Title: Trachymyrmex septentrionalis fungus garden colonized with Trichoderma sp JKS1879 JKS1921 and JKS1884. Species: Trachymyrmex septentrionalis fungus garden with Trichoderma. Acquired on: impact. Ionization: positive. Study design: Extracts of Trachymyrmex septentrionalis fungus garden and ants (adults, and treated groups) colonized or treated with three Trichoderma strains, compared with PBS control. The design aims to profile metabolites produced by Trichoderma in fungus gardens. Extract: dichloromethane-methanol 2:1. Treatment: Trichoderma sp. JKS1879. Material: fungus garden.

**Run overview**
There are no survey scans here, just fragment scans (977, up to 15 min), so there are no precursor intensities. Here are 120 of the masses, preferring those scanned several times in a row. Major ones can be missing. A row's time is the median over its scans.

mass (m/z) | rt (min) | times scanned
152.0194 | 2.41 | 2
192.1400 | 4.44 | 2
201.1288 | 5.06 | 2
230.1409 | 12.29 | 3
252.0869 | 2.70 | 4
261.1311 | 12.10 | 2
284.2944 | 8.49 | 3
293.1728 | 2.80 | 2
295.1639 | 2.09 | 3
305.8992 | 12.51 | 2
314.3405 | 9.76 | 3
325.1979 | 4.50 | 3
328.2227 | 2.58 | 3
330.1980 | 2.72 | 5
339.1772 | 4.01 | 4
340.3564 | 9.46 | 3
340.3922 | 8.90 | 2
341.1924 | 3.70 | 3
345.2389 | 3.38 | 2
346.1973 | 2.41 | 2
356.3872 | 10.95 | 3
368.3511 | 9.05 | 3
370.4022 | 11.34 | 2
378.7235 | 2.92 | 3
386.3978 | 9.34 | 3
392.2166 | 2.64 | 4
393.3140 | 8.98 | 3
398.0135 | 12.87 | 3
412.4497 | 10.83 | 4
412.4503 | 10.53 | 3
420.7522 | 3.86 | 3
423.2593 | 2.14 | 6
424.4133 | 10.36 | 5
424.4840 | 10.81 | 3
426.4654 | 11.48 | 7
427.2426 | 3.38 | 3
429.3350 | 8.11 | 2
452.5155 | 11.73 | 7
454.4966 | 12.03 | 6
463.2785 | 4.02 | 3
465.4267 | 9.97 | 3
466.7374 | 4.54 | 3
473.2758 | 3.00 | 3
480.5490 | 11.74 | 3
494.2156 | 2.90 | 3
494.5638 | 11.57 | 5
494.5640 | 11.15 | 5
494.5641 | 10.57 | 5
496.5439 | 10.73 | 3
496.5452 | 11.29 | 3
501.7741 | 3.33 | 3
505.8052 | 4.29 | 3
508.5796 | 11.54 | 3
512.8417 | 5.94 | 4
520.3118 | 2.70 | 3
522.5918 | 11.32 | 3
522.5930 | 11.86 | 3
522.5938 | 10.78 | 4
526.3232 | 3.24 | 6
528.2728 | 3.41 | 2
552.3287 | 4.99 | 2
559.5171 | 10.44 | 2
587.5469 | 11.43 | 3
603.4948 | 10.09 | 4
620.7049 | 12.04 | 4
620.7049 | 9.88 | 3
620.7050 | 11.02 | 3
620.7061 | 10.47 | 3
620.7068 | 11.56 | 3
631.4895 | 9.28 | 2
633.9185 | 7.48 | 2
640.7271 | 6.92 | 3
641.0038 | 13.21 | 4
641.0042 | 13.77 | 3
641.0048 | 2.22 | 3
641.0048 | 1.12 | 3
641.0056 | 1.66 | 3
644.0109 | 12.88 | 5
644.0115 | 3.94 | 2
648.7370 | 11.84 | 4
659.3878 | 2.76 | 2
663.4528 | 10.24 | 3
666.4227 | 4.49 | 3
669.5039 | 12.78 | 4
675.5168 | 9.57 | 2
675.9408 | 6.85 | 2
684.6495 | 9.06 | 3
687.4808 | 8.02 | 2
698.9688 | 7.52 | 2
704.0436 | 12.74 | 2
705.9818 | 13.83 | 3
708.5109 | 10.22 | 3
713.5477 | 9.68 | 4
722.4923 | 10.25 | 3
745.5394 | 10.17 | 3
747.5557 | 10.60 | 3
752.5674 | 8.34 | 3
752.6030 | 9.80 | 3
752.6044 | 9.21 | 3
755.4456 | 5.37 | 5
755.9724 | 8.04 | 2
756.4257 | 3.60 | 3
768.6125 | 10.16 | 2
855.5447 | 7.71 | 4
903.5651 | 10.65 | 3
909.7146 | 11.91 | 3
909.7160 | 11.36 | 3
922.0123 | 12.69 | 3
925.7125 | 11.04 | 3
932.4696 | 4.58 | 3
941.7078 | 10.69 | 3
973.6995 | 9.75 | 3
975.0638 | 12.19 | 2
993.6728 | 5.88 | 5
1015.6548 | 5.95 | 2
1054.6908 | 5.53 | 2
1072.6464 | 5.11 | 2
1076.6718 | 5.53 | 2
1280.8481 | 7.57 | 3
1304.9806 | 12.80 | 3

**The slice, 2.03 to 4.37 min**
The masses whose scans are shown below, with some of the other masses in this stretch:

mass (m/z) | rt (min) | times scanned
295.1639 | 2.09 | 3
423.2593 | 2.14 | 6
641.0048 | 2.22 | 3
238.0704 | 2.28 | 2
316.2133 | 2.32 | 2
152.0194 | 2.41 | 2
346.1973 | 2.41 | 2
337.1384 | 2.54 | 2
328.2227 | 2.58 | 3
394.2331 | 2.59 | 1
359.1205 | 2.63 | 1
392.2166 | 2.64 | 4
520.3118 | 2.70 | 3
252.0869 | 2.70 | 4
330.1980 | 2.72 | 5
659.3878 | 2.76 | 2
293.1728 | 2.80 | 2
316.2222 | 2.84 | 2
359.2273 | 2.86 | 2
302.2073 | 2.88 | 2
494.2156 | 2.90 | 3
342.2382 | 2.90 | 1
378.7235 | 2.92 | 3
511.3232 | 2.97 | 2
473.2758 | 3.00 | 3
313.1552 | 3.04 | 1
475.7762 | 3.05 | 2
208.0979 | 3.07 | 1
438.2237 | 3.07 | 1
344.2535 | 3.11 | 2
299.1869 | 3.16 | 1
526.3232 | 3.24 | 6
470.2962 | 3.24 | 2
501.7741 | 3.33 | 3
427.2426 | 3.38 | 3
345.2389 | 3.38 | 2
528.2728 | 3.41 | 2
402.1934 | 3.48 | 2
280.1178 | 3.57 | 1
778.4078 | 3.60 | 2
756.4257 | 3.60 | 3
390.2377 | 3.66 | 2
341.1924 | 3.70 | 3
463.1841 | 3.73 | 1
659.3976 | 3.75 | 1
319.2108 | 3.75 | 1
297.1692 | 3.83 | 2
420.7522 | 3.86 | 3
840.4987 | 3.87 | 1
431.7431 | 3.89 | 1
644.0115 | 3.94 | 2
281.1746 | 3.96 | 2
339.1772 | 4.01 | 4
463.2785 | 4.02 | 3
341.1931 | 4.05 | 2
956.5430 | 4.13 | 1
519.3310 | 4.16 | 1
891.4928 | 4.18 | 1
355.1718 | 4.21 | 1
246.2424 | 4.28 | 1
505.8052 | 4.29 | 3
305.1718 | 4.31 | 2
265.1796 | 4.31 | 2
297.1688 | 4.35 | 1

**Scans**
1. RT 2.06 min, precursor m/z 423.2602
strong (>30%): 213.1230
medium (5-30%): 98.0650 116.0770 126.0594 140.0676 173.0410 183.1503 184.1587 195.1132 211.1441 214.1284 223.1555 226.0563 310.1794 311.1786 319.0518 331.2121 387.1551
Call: Ion C21H35N4O5+, likely [M+H]+ of C21H34N4O5; structure open. Class: Polypeptides.
Possible structures for C21H34N4O5 [M+H]+ (probability):
- CC(C)CC(N)C(=O)N1CCCC1C(=O)N1CCCC1C(=O)N1CCCC1C(=O)O (in silico): 0.10
- CCC(C)C(N)C(=O)N1CCCC1C(=O)N1CCCC1C(=O)N1CCCC1C(=O)O (in silico): 0.09
- not listed: 0.81
Assigned peaks:
- 311.1786 C19H23N2O2+
- 213.1230 C10H17N2O3+
- 211.1441 C11H19N2O2+
- 195.1132 C10H15N2O2+
- 183.1503 C10H19N2O+

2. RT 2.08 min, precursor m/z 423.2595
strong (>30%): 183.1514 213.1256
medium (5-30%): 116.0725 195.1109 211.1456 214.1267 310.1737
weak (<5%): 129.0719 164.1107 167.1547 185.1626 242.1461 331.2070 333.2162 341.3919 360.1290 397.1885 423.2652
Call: Ion C21H35N4O5+, likely [M+H]+ of C21H34N4O5; structure open. Class: Polypeptides.
Possible structures for C21H34N4O5 [M+H]+ (probability):
- CC(C)CC(N)C(=O)N1CCCC1C(=O)N1CCCC1C(=O)N1CCCC1C(=O)O (in silico): 0.10
- CCC(C)C(N)C(=O)N1CCCC1C(=O)N1CCCC1C(=O)N1CCCC1C(=O)O (in silico): 0.09
- not listed: 0.81
Assigned peaks:
- 423.2652 precursor
- 333.2162 C14H29N4O5+ (loss of C7H6)
- 213.1256 C10H17N2O3+
- 211.1456 C11H19N2O2+
- 195.1109 C5H15N4O4+
- 183.1514 C10H19N2O+
- 167.1547 C10H19N2+
- 129.0719 C10H9+

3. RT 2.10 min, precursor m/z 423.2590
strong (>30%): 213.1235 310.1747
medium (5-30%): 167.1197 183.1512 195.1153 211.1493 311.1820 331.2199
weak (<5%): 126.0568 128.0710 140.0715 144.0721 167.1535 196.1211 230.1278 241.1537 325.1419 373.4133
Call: Ion C21H35N4O5+, likely [M+H]+ of C21H34N4O5; structure open. Class: Polypeptides.
Possible structures for C21H34N4O5 [M+H]+ (probability):
- CC(C)CC(N)C(=O)N1CCCC1C(=O)N1CCCC1C(=O)N1CCCC1C(=O)O (in silico): 0.10
- CCC(C)C(N)C(=O)N1CCCC1C(=O)N1CCCC1C(=O)N1CCCC1C(=O)O (in silico): 0.09
- not listed: 0.81
Assigned peaks:
- 213.1235 C10H17N2O3+
- 211.1493 C16H19+
- 195.1153 C10H15N2O2+
- 183.1512 C10H19N2O+
- 167.1197 C9H15N2O+

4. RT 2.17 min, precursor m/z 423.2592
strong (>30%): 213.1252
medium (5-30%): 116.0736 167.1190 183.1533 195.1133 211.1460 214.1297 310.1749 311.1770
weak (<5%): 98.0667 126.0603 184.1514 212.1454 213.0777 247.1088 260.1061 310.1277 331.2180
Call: Ion C21H35N4O5+, likely [M+H]+ of C21H34N4O5; structure open. Class: Polypeptides.
Possible structures for C21H34N4O5 [M+H]+ (probability):
- CC(C)CC(N)C(=O)N1CCCC1C(=O)N1CCCC1C(=O)N1CCCC1C(=O)O (in silico): 0.12
- CCC(C)C(N)C(=O)N1CCCC1C(=O)N1CCCC1C(=O)N1CCCC1C(=O)O (in silico): 0.09
- not listed: 0.79
Assigned peaks:
- 213.1252 C10H17N2O3+
- 211.1460 C11H19N2O2+
- 195.1133 C10H15N2O2+
- 167.1190 C9H15N2O+

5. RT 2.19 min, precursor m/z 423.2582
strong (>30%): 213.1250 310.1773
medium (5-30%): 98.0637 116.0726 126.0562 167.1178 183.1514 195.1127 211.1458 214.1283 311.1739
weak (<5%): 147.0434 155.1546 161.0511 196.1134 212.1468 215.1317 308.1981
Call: Ion C21H35N4O5+, likely [M+H]+ of C21H34N4O5; structure open. Class: Polypeptides.
Possible structures for C21H34N4O5 [M+H]+ (probability):
- CC(C)CC(N)C(=O)N1CCCC1C(=O)N1CCCC1C(=O)N1CCCC1C(=O)O (in silico): 0.12
- CCC(C)C(N)C(=O)N1CCCC1C(=O)N1CCCC1C(=O)N1CCCC1C(=O)O (in silico): 0.09
- not listed: 0.79
Assigned peaks:
- 311.1739 C14H23N4O4+
- 310.1773 C15H24N3O4+
- 308.1981 C16H26N3O3+
- 213.1250 C10H17N2O3+
- 211.1458 C11H19N2O2+
- 195.1127 C10H15N2O2+
- 183.1514 C10H19N2O+
- 167.1178 C9H15N2O+
- 126.0562 C6H8NO2+

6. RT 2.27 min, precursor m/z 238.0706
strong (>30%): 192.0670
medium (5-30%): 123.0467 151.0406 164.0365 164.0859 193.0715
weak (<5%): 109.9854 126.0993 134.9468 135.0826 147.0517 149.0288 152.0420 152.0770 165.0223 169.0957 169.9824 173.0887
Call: Ion C11H12NO5+, likely [M+H]+ of C11H11NO5; structure open. This scan alone may not settle the call.
Assigned peaks:
- 192.0670 C10H10NO3+ (loss of CH2O2)
- 151.0406 C8H7O3+ (loss of C3H5NO2)

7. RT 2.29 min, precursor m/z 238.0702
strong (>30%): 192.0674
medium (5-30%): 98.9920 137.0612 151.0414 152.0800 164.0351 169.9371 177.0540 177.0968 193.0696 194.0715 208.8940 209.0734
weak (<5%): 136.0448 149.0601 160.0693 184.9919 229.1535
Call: Composition C11H12NO5+; not identified further.
Assigned peaks:
- 192.0674 C10H10NO3+ (loss of CH2O2)
- 164.0351 C8H6NO3+ (loss of C3H6O2)
- 149.0601 C9H9O2+ (loss of C2H3NO3)
- 137.0612 C8H9O2+

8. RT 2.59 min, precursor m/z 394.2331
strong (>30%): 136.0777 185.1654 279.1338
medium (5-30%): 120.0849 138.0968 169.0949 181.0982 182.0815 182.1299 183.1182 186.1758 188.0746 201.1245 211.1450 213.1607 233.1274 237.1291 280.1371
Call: Tentative composition C20H32N3O5+.
Possible structures for C20H31N3O5 [M+H]+ (probability):
- Ile-Val-Tyr, CCC(C)C(N)C(=O)NC(C(=O)NC(Cc1ccc(O)cc1)C(=O)O)C(C)C: 0.18
- Val-Ile-Tyr, CCC(C)C(NC(=O)C(N)C(C)C)C(=O)NC(Cc1ccc(O)cc1)C(=O)O: 0.08
- Leu-Val-Tyr, CC(C)CC(N)C(=O)NC(C(=O)NC(Cc1ccc(O)cc1)C(=O)O)C(C)C: 0.06
- not listed: 0.68
Assigned peaks:
- 279.1338 C14H19N2O4+
- 237.1291 C17H17O+
- 213.1607 C11H21N2O2+
- 211.1450 C11H19N2O2+
- 201.1245 C9H17N2O3+
- 185.1654 C10H21N2O+
- 183.1182 C14H15+
- 182.1299 C9H16N3O+
- 182.0815 C9H12NO3+
- 181.0982 C9H13N2O2+
- 136.0777 C8H10NO+

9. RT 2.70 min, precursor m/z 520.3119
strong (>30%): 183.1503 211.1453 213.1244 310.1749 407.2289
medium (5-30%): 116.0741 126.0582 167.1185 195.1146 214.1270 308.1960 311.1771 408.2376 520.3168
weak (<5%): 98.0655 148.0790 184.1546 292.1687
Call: Ion C26H42N5O6+, likely [M+H]+ of C26H41N5O6; structure open. Class: Polypeptides.
Possible structures for C26H41N5O6 [M+H]+ (probability):
- CCC(C)C(N)C(=O)N1CCCC1C(=O)N1CCCC1C(=O)N1CCCC1C(=O)N1CCCC1C(=O)O (in silico): 0.12
- CC(C)CC(N)C(=O)N1CCCC1C(=O)N1CCCC1C(=O)N1CCCC1C(=O)N1CCCC1C(=O)O (in silico): 0.08
- not listed: 0.80
Assigned peaks:
- 520.3168 precursor
- 408.2376 C22H34NO6+
- 407.2289 C20H31N4O5+
- 310.1749 C10H24N5O6+
- 213.1244 C10H17N2O3+
- 211.1453 C11H19N2O2+
- 195.1146 C10H15N2O2+
- 183.1503 C10H19N2O+
- 167.1185 C9H15N2O+

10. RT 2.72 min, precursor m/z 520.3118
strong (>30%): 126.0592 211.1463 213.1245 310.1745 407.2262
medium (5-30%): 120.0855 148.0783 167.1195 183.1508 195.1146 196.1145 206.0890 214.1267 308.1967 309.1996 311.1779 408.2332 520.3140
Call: Ion C26H42N5O6+, likely [M+H]+ of C26H41N5O6; structure open. Class: Polypeptides.
Possible structures for C26H41N5O6 [M+H]+ (probability):
- CCC(C)C(N)C(=O)N1CCCC1C(=O)N1CCCC1C(=O)N1CCCC1C(=O)N1CCCC1C(=O)O (in silico): 0.12
- CC(C)CC(N)C(=O)N1CCCC1C(=O)N1CCCC1C(=O)N1CCCC1C(=O)N1CCCC1C(=O)O (in silico): 0.08
- not listed: 0.80
Assigned peaks:
- 520.3140 precursor
- 408.2332 C24H30N3O3+
- 310.1745 C10H24N5O6+
- 309.1996 C20H25N2O+
- 213.1245 C10H17N2O3+
- 211.1463 C11H19N2O2+
- 206.0890 C5H12N5O4+
- 196.1145 C14H14N+
- 195.1146 C10H15N2O2+
- 183.1508 C10H19N2O+
- 167.1195 C9H15N2O+

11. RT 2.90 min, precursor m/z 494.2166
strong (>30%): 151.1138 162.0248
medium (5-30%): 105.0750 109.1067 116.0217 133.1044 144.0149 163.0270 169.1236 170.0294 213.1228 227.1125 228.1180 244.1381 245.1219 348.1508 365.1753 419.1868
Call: Ion C20H36N3O9S+, likely [M+H]+ of C20H35N3O9S; structure open. Class: Carboxylic acids and derivatives.
Possible structures for C20H35N3O9S [M+H]+ (probability):
- NC(CCC(=O)NC(CSC(CCCCCCCO)CC(=O)O)C(=O)NCC(=O)O)C(=O)O (in silico): 0.18
- not listed: 0.82
Assigned peaks:
- 419.1868 C18H31N2O7S+ (loss of C2H5NO2)
- 365.1753 C15H29N2O6S+
- 348.1508 C15H26NO6S+
- 245.1219 C12H21O3S+
- 244.1381 C12H22NO2S+
- 170.0294 C3H8NO7+
- 169.1236 C10H17O2+
- 162.0248 C8H6N2S+•
- 151.1138 C10H15O+
- 133.1044 C7H17S+
- 105.0750 C5H13S+

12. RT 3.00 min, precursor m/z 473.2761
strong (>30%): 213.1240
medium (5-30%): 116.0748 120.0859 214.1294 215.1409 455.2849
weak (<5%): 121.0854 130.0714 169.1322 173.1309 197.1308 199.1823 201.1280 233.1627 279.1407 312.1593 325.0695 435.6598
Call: Ion C25H37N4O5+, likely [M+H]+ of C25H36N4O5; structure open. Class: Polypeptides.
Possible structures for C25H36N4O5 [M+H]+ (probability):
- Ile-Phe-Pro-Pro, CCC(C)C(N)C(=O)NC(Cc1ccccc1)C(=O)N1CCCC1C(=O)N1CCCC1C(=O)O: 0.11
- CCC(C)C(NC(=O)C(N)Cc1ccccc1)C(=O)N1CCCC1C(=O)N1CCCC1C(=O)O (in silico): 0.11
- CC(C)CC(NC(=O)C(N)Cc1ccccc1)C(=O)N1CCCC1C(=O)N1CCCC1C(=O)O (in silico): 0.09
- not listed: 0.69
Assigned peaks:
- 233.1627 C9H21N4O3+
- 215.1409 C10H19N2O3+
- 213.1240 C10H17N2O3+
- 197.1308 C10H17N2O2+

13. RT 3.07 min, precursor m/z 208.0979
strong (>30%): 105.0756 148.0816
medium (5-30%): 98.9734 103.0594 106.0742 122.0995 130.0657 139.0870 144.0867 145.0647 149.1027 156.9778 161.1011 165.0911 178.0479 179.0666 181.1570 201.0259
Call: Composition C11H14NO3+; not identified further. This scan alone may not settle the call. Some main peaks are unassigned, so the spectrum may be mixed.

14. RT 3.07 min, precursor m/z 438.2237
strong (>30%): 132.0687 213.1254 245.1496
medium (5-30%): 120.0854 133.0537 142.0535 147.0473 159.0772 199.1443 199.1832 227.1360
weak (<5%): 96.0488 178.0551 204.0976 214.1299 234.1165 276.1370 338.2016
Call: Ion C21H32N3O7+, likely [M+H]+ of C21H31N3O7; structure open.
Assigned peaks:
- 245.1496 C11H21N2O4+
- 213.1254 C10H17N2O3+
- 204.0976 C7H14N3O4+
- 199.1443 C10H19N2O2+
- 159.0772 C6H11N2O3+
- 142.0535 C9H6N2+•
- 132.0687 C8H8N2+•

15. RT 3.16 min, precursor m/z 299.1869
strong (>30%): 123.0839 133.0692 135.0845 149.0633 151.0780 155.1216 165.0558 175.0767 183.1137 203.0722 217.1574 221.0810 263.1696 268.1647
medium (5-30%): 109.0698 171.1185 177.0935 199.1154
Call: Tentative composition C16H27O5+. This scan alone may not settle the call. Some main peaks are unassigned, so the spectrum may be mixed.

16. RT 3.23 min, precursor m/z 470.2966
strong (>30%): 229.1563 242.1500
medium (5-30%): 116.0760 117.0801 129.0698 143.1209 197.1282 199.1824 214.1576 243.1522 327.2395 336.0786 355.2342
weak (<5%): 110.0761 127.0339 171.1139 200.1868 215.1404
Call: Ion C22H40N5O6+, likely [M+H]+ of C22H39N5O6; structure open.
Assigned peaks:
- 355.2342 C17H31N4O4+
- 327.2395 C16H31N4O3+
- 242.1500 C11H20N3O3+
- 229.1563 C11H21N2O3+
- 199.1824 C11H23N2O+
- 171.1139 C8H15N2O2+
- 129.0698 C10H9+

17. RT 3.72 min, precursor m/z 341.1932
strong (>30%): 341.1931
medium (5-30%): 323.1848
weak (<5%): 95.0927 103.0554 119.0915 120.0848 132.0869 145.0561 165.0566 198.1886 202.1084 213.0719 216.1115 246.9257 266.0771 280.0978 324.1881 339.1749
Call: Tentative composition C16H30NaO6+. This scan alone may not settle the call.

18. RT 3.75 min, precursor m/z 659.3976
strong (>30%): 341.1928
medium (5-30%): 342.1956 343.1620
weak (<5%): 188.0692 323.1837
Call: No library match. Ranked ion formulas (unconfirmed): C32H60NaO12+, score 0.09.

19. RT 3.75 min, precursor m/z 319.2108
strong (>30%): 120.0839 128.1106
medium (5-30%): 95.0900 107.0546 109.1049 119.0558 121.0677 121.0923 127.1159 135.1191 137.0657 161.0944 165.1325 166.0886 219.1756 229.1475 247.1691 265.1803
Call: Tentative composition C16H31O6+. This ion alone may not settle the call. Some main peaks are unassigned, so the spectrum may be mixed.

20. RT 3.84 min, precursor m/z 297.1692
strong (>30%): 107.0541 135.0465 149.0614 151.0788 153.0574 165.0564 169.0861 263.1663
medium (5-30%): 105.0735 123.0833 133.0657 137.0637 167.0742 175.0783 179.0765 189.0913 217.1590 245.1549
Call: Ion C16H25O5+, likely [M+H]+ of C16H24O5; structure open. Some main peaks are unassigned, so the spectrum may be mixed.

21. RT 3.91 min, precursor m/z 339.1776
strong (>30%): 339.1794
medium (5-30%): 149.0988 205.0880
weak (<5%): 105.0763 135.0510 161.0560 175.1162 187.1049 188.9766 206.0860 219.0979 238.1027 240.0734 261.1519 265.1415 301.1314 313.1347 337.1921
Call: Tentative composition C16H28NaO6+. This ion alone may not settle the call.

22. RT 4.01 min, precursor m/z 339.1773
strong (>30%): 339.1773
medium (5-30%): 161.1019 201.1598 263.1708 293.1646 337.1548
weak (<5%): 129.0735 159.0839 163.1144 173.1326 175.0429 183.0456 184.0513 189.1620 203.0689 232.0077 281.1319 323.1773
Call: Tentative composition C16H28NaO6+. This ion alone may not settle the call.

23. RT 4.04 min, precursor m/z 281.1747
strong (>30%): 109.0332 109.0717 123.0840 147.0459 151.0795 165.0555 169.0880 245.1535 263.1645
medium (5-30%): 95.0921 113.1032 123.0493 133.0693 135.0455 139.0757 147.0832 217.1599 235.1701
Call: Composition C16H25O4+; not identified further. Some main peaks are unassigned, so the spectrum may be mixed.

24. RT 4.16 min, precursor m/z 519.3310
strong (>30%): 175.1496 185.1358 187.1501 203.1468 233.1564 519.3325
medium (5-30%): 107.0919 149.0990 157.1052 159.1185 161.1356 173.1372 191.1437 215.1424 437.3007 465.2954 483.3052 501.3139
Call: Composition C30H47O7+; not identified further. This scan alone may not settle the call.

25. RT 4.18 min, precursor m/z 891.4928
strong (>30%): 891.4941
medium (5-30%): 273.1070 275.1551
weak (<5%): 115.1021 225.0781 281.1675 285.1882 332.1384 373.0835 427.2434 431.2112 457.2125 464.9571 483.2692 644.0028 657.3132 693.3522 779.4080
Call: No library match. Formula: undetermined.

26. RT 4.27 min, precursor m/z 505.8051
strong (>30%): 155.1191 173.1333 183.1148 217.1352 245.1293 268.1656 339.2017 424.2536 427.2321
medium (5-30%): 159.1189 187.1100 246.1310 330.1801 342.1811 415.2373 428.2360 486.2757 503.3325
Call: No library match. Formula: undetermined. Small ions: 173.1333 C13H17+, 159.1189 C12H15+.

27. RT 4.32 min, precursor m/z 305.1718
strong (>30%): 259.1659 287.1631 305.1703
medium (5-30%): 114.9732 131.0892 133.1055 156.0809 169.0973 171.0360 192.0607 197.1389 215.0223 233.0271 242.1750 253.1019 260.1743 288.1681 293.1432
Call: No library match. Ranked ion formulas (unconfirmed): C13H25N2O6+, score 0.25. Neutral losses: H2O to 287.1631.

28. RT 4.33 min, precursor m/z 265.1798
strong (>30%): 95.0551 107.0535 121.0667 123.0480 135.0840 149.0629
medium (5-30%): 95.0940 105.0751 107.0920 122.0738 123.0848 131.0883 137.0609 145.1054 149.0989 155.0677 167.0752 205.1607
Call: Composition C16H25O3+; not identified further. Some main peaks are unassigned, so the spectrum may be mixed.

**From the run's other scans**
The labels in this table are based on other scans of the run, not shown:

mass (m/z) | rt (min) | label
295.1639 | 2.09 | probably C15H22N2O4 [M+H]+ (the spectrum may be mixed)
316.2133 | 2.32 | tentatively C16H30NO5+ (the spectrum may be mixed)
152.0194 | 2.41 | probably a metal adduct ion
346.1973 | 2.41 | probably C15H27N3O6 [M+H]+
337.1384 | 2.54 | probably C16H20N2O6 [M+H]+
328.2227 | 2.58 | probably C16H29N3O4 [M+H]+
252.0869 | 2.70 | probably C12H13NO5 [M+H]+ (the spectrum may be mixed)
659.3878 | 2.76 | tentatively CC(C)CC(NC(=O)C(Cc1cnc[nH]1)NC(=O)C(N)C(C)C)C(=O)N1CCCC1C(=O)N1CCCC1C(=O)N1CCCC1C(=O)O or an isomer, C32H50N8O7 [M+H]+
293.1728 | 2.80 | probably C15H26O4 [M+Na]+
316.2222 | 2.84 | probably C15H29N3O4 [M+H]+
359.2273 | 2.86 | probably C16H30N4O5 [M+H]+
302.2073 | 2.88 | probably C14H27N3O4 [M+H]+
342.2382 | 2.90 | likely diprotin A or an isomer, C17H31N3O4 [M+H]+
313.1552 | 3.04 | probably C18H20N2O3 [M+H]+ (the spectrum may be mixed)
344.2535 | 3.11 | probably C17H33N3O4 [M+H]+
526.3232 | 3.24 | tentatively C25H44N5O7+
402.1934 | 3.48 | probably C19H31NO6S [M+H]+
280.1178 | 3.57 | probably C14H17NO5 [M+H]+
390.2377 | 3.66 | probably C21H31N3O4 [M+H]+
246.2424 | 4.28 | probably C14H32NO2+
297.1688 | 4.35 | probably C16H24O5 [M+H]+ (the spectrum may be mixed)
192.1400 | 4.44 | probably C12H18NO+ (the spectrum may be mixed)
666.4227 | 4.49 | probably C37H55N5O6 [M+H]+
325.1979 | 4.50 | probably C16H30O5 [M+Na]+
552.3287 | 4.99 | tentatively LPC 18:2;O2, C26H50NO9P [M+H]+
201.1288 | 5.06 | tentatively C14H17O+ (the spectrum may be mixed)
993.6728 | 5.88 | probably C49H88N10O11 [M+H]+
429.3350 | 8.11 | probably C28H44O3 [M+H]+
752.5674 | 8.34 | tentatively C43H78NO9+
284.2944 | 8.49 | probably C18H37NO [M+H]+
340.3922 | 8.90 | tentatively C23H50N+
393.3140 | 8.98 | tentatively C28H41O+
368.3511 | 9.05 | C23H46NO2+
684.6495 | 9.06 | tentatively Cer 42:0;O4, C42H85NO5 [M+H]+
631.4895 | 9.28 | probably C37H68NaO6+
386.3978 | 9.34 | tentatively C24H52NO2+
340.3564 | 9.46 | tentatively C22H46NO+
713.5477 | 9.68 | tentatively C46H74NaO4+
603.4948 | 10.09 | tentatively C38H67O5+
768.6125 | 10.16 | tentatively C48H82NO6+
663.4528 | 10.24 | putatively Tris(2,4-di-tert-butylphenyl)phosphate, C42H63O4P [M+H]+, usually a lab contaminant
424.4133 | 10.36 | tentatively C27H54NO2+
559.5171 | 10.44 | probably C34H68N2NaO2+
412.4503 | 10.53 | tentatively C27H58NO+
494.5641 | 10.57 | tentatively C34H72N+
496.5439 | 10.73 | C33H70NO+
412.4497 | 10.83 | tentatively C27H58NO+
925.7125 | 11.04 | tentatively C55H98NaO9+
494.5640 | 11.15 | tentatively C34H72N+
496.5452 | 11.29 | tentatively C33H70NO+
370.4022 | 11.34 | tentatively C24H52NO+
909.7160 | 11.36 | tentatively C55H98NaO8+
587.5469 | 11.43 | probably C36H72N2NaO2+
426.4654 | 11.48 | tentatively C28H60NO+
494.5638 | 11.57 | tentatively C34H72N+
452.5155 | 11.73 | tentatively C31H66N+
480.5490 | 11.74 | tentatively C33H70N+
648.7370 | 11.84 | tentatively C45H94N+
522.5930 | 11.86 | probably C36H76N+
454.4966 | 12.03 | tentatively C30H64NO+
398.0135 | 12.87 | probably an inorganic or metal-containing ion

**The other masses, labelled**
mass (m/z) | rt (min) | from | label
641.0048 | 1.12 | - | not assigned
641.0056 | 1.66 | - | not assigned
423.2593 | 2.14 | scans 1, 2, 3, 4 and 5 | probably C21H34N4O5 [M+H]+
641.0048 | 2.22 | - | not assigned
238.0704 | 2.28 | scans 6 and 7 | probably C11H11NO5 [M+H]+
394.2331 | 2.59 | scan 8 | tentatively C20H32N3O5+
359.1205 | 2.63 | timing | probably [M+Na]+ of the molecule that gives 337.1384 (C16H20N2O6)
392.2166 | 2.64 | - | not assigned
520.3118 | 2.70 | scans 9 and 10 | probably C26H41N5O6 [M+H]+
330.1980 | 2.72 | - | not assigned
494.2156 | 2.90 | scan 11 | probably C20H35N3O9S [M+H]+
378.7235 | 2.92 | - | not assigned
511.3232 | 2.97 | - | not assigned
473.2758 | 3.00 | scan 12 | probably C25H36N4O5 [M+H]+
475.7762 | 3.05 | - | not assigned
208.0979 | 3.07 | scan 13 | probably C11H14NO3+ (the spectrum may be mixed)
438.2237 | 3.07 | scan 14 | probably C21H31N3O7 [M+H]+
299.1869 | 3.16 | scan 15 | tentatively C16H27O5+ (the spectrum may be mixed)
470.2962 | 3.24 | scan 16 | probably C22H39N5O6 [M+H]+
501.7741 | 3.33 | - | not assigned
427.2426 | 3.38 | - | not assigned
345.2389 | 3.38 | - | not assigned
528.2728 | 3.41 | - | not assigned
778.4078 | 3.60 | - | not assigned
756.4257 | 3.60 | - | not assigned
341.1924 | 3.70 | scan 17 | tentatively C16H30NaO6+
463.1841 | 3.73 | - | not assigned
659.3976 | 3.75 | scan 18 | not assigned
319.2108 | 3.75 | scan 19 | tentatively C16H31O6+ (the spectrum may be mixed)
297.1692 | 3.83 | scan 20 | probably C16H24O5 [M+H]+ (the spectrum may be mixed)
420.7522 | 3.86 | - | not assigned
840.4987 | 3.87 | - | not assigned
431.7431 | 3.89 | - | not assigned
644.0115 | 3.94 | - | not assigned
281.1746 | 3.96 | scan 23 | probably C16H25O4+ (the spectrum may be mixed)
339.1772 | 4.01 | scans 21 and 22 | tentatively C16H28NaO6+
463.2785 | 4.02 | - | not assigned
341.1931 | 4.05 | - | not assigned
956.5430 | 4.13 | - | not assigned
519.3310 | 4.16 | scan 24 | probably C30H47O7+
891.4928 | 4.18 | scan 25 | not assigned
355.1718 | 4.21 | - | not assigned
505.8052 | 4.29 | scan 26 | not assigned
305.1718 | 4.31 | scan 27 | not assigned
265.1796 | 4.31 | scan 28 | probably C16H25O3+ (the spectrum may be mixed)
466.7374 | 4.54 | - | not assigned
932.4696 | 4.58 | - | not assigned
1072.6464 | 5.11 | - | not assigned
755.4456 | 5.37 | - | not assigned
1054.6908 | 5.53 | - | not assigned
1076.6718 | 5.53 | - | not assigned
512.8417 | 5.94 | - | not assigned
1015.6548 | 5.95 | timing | probably [M+Na]+ of the molecule that gives 993.6728 (C49H88N10O11)
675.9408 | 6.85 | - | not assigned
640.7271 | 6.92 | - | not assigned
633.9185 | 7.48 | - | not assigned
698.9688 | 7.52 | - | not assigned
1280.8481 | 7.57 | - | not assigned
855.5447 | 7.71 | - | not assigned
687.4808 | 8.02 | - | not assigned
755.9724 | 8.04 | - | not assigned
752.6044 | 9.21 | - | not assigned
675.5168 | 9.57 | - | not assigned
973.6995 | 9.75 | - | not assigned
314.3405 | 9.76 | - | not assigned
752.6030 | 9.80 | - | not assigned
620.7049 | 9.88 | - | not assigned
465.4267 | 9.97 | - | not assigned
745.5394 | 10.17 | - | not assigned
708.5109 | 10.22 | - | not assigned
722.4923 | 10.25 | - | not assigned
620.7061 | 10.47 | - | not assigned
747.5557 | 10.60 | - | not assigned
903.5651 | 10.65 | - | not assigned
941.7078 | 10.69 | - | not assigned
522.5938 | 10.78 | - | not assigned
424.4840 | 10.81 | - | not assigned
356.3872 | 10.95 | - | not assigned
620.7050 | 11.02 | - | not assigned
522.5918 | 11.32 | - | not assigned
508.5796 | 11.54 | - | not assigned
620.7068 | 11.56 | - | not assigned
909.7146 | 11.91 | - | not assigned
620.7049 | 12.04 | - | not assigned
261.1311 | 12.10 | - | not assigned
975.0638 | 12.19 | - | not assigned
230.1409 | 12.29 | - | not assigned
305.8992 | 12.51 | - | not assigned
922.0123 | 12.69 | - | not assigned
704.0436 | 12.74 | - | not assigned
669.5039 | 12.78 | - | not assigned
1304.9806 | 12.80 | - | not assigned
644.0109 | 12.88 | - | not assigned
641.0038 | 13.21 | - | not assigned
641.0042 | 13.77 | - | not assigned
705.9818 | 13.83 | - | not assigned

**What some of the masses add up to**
- At 2.54 min, 2 masses probably come from one molecule, C16H20N2O6: 337.1384 [M+H]+ and 359.1205 [M+Na]+.
- At 5.88 min, 2 masses probably come from one molecule, C49H88N10O11: 993.6728 [M+H]+ and 1015.6548 [M+Na]+.